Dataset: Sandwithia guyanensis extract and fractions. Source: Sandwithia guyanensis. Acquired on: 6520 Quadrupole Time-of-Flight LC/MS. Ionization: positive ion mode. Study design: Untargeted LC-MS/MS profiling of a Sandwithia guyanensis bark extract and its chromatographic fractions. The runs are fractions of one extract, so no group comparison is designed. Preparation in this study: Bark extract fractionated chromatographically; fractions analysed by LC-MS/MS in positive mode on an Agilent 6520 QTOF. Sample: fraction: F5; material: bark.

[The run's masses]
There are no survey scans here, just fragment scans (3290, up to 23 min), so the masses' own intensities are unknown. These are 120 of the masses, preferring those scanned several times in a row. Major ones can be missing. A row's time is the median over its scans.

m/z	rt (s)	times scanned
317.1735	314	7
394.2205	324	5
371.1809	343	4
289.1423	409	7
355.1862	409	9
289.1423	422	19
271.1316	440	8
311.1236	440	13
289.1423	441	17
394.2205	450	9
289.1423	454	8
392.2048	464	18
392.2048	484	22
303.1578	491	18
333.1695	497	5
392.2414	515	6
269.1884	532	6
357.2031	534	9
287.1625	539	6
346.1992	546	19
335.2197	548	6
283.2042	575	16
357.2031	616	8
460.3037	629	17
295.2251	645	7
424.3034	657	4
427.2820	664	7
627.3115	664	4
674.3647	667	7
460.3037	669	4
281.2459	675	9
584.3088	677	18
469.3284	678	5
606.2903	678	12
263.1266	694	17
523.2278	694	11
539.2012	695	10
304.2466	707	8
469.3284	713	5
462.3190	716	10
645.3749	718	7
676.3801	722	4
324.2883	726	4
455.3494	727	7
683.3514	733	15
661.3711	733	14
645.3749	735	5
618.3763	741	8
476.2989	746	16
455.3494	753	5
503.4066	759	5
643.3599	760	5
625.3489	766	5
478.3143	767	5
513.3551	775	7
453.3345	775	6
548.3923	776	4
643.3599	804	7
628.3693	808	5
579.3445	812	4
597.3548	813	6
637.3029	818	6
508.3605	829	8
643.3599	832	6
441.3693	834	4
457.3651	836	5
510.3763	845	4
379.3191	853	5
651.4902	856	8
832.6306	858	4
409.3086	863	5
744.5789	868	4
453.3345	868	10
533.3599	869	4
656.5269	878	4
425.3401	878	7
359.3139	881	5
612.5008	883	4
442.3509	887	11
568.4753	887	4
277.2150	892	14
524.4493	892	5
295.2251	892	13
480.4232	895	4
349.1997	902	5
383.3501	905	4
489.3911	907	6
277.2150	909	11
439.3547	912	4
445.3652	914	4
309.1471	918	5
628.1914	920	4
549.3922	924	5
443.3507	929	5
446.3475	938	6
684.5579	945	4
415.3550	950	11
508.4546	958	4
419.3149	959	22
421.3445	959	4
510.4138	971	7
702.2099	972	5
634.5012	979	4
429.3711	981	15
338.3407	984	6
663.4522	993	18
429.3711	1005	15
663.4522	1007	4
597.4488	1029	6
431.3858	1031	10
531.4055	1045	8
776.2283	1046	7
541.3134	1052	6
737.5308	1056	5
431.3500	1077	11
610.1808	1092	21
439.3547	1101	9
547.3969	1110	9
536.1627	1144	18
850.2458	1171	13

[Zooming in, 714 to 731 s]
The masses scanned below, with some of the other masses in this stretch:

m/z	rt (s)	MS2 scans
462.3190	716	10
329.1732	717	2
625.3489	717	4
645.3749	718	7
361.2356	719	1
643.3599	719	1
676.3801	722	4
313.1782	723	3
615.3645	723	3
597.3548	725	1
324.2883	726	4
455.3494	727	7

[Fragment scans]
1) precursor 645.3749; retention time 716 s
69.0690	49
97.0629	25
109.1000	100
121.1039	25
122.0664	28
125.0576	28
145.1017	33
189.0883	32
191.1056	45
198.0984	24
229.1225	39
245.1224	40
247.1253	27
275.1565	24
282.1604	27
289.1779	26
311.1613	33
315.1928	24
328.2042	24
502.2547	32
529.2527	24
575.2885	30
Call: By mass alone: 145.1017 C11H13+.

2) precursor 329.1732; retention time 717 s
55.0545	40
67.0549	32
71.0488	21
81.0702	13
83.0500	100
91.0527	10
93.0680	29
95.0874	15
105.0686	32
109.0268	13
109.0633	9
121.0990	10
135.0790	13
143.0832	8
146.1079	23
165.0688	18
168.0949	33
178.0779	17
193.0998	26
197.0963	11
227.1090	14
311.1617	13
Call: C20H25O4+; most likely C20H24O4 as [M+H]+. No structure assigned.

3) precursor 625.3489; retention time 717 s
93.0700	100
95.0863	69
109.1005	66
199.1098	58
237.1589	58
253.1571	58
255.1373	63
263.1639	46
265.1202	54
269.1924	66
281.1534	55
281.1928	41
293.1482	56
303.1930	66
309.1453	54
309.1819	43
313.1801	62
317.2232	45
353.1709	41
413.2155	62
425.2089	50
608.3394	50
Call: The ion at 313.1801 would be the monomer if this is a proton-bound dimer. By mass alone: 109.1005 C8H13+, 95.0863 C7H11+, 93.0700 C7H9+.

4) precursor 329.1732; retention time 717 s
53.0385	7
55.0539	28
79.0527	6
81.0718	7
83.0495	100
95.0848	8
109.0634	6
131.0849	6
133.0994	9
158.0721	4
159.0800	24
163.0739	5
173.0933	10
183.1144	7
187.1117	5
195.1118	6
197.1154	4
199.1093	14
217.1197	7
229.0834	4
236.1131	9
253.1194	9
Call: The ion is C20H25O4+.
Assigned peaks: 187.1117: C13H15O+; 159.0800: C11H11O+; 131.0849: C10H11+; 95.0848: C7H11+; 83.0495: C5H7O+; 55.0539: C4H7+; 53.0385: C4H5+

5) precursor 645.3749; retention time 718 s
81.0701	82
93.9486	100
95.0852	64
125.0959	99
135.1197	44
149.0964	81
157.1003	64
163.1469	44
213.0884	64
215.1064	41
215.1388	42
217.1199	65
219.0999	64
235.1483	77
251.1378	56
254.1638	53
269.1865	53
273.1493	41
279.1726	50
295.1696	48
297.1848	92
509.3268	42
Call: By mass alone: 149.0964 C10H13O+, 95.0852 C7H11+, 81.0701 C6H9+.

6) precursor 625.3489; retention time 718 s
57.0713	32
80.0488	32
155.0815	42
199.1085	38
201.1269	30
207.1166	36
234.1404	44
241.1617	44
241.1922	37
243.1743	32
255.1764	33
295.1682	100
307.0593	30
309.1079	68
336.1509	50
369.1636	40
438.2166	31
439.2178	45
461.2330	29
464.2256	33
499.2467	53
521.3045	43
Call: By mass alone: 155.0815 C7H11N2O2+, 80.0488 C5H6N+.

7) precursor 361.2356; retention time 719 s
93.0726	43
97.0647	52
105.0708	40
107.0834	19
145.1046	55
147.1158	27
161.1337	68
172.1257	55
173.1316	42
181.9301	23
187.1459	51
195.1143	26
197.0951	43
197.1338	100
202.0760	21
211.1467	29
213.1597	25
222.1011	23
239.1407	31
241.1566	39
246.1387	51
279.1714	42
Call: Best ion formula, uncertain: C22H33O4+.

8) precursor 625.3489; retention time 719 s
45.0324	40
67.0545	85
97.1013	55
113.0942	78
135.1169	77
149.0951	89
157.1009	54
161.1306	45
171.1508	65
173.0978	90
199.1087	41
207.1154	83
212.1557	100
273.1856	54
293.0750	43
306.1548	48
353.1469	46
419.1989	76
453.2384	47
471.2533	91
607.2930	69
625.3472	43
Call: By mass alone: 157.1009 C12H13+, 135.1169 C10H15+, 97.1013 C7H13+, 67.0545 C5H7+.

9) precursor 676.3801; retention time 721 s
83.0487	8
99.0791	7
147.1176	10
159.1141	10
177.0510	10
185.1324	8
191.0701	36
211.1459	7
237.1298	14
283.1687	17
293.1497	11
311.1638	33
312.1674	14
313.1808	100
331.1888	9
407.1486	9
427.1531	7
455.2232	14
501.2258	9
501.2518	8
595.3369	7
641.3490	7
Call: Candidate ion formulas, none certain: C32H58N3O10S+, score 0.09. By mass alone: 147.1176 C11H15+.

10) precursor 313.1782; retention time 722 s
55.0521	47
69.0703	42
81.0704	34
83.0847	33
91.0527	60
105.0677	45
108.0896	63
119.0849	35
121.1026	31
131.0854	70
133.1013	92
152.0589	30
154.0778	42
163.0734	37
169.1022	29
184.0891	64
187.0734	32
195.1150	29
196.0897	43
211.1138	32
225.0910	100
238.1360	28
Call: The ion is C20H25O3+.

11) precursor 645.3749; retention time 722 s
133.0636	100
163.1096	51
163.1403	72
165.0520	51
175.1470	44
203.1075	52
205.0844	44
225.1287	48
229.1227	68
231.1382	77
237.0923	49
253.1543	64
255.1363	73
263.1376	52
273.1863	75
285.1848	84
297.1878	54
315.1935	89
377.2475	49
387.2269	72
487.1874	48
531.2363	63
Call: No annotation.

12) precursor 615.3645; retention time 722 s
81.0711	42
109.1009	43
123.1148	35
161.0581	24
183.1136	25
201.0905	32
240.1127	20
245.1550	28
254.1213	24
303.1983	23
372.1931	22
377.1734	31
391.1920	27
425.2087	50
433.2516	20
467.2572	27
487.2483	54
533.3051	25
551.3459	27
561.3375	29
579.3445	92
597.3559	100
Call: Mass differences fit H2O to 597.3559, 2 H2O to 579.3445, 3 H2O to 561.3375. By mass alone: 109.1009 C8H13+.

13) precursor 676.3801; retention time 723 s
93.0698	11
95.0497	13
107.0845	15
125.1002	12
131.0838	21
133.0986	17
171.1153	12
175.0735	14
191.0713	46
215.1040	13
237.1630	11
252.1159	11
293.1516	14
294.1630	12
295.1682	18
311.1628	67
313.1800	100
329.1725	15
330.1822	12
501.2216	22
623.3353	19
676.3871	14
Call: By mass alone: 95.0497 C6H7O+, 93.0698 C7H9+.

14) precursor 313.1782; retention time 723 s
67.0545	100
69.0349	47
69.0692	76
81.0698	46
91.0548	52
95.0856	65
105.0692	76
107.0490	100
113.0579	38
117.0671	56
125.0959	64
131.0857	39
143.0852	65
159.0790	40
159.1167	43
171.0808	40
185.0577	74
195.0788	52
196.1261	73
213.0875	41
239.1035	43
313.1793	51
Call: The ion is C20H25O3+.
Assigned peaks: 313.1793: precursor; 171.0808: C12H11O+; 159.1167: C12H15+; 143.0852: C11H11+; 131.0857: C10H11+; 125.0959: C8H13O+; 107.0490: C7H7O+; 105.0692: C8H9+; 95.0856: C7H11+; 91.0548: C7H7+; 81.0698: C6H9+; 69.0692: C5H9+; 67.0545: C5H7+

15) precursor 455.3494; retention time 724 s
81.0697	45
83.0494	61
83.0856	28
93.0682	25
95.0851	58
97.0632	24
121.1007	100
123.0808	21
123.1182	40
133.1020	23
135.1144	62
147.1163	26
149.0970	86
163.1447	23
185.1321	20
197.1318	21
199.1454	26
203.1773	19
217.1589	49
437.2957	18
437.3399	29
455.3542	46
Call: The ion is C30H47O3+.
Assigned peaks: 455.3542: precursor; 437.3399: C30H45O2+ (H2O lost); 217.1589: C15H21O+; 197.1318: C15H17+; 185.1321: C14H17+; 149.0970: C10H13O+; 147.1163: C11H15+; 133.1020: C10H13+; 123.0808: C8H11O+; 95.0851: C7H11+; 83.0856: C6H11+; 83.0494: C5H7O+; 81.0697: C6H9+

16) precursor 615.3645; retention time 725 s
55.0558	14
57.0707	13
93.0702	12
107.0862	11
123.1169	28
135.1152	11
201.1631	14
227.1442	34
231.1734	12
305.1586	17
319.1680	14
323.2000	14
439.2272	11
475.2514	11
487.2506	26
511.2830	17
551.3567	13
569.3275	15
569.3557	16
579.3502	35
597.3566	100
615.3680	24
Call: Best ion formula, uncertain: C39H51O6+.
Assigned peaks: 615.3680: precursor; 597.3566: C39H49O5+ (H2O lost); 569.3275: C37H45O5+ (C2H6O lost); 511.2830: C34H39O4+; 439.2272: C30H31O3+; 323.2000: C22H27O2+; 319.1680: C22H23O2+; 231.1734: C16H23O+; 227.1442: C16H19O+; 201.1631: C15H21+; 123.1169: C9H15+; 107.0862: C8H11+; 93.0702: C7H9+; 57.0707: C4H9+

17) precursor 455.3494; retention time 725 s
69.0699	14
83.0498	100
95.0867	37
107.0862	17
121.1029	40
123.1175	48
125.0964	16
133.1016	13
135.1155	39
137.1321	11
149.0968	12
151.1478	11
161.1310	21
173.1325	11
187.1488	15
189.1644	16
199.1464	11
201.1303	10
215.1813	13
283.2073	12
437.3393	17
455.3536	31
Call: The ion is C30H47O3+.
Assigned peaks: 455.3536: precursor; 189.1644: C14H21+; 187.1488: C14H19+; 173.1325: C13H17+; 151.1478: C11H19+; 149.0968: C10H13O+; 137.1321: C10H17+; 133.1016: C10H13+; 125.0964: C8H13O+; 123.1175: C9H15+; 107.0862: C8H11+; 83.0498: C5H7O+; 69.0699: C5H9+

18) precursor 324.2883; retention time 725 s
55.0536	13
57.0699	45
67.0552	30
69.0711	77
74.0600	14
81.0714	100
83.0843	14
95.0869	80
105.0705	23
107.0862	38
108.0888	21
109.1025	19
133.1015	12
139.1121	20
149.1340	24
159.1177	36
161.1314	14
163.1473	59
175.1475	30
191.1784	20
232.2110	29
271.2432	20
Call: The ion is C20H38NO2+.

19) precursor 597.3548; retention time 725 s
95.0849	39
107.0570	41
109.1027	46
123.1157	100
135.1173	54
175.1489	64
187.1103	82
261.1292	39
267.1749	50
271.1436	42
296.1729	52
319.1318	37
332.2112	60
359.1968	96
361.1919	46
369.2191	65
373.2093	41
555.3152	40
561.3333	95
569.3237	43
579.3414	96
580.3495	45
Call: By mass alone: 135.1173 C10H15+, 95.0849 C7H11+.

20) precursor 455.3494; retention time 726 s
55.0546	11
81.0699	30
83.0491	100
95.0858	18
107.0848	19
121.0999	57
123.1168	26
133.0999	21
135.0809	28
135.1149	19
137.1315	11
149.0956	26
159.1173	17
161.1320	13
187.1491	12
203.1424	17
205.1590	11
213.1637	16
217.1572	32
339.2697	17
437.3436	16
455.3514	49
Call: The ion is C30H47O3+. This scan alone may not settle the call.
Assigned peaks: 455.3514: precursor; 437.3436: C30H45O2+ (H2O lost); 339.2697: C24H35O+; 213.1637: C16H21+; 205.1590: C14H21O+; 203.1424: C14H19O+; 187.1491: C14H19+; 161.1320: C12H17+; 159.1173: C12H15+; 149.0956: C10H13O+; 137.1315: C10H17+; 135.0809: C9H11O+; 123.1168: C9H15+; 107.0848: C8H11+; 95.0858: C7H11+; 83.0491: C5H7O+; 81.0699: C6H9+; 55.0546: C4H7+

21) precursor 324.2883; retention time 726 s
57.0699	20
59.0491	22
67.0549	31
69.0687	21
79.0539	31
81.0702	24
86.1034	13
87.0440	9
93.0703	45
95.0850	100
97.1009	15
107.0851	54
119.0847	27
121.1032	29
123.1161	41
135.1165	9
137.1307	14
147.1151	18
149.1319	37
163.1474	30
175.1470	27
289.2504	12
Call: Tentatively the lipid FA 18:3 ethyl ester (C20H34O2, [M+NH4]+).
Assigned peaks: 163.1474: C12H19+; 149.1319: C11H17+; 135.1165: C10H15+; 123.1161: C9H15+; 119.0847: C9H11+; 107.0851: C8H11+; 97.1009: C7H13+; 95.0850: C7H11+; 93.0703: C7H9+; 87.0440: C4H7O2+; 81.0702: C6H9+; 79.0539: C6H7+; 67.0549: C5H7+; 59.0491: C3H7O+; 57.0699: C4H9+

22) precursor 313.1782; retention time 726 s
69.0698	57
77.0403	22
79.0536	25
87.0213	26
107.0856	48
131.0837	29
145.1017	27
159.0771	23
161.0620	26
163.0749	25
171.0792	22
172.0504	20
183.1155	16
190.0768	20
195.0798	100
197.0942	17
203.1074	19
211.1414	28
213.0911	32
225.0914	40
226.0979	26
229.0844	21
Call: The ion is C20H25O3+.
Structure candidates for C20H24O3 [M+H]+, most likely first: trenbolone acetate, CC(=O)OC1CCC2C3CCC4=CC(=O)CCC4=C3C=CC12C (0.24); cochlearol Y, CC(C)=CCCC1(C)Oc2ccc(O)cc2C2=CC(=O)CCC21 (0.03); none of these (0.73)
Assigned peaks: 226.0979: C15H14O2+•; 225.0914: C15H13O2+ (C5H12O lost); 213.0911: C14H13O2+; 203.1074: C13H15O2+; 195.0798: C14H11O+; 163.0749: C10H11O2+; 145.1017: C11H13+; 107.0856: C8H11+; 79.0536: C6H7+; 69.0698: C5H9+

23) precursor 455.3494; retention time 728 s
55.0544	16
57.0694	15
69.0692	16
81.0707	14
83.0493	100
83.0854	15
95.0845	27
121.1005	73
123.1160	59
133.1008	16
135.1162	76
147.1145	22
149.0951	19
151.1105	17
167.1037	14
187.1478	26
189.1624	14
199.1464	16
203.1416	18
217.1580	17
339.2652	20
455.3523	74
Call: The ion is C30H47O3+.
Assigned peaks: 455.3523: precursor; 217.1580: C15H21O+; 187.1478: C14H19+; 135.1162: C10H15+; 133.1008: C10H13+; 123.1160: C9H15+; 83.0854: C6H11+; 83.0493: C5H7O+; 81.0707: C6H9+; 69.0692: C5H9+; 57.0694: C4H9+; 55.0544: C4H7+

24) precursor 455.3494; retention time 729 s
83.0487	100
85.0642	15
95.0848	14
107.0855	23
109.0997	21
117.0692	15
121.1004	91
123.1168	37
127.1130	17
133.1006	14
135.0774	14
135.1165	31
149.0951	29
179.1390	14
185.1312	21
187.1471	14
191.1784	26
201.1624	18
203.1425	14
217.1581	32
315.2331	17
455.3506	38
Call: The ion is C30H47O3+. Likely class: Prenol lipids.
Assigned peaks: 455.3506: precursor; 315.2331: C21H31O2+; 217.1581: C15H21O+; 203.1425: C14H19O+; 135.1165: C10H15+; 133.1006: C10H13+; 123.1168: C9H15+; 117.0692: C9H9+; 107.0855: C8H11+; 95.0848: C7H11+; 85.0642: C5H9O+; 83.0487: C5H7O+

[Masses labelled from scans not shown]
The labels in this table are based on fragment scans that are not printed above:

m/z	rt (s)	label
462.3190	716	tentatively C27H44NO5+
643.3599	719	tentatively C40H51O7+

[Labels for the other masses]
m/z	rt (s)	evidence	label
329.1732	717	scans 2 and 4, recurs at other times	probably C20H24O4 [M+H]+ (perhaps background, or a peak's tail)
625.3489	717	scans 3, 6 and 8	not assigned
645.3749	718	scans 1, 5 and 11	not assigned
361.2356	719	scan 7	tentatively C22H33O4+
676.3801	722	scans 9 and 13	not assigned
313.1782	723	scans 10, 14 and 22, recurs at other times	probably C20H25O3+ (perhaps background, or a peak's tail)
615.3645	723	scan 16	tentatively C39H51O6+
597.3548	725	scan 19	not assigned
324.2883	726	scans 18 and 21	tentatively FA 18:3 ethyl ester, C20H34O2 [M+NH4]+
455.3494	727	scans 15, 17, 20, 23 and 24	C30H47O3+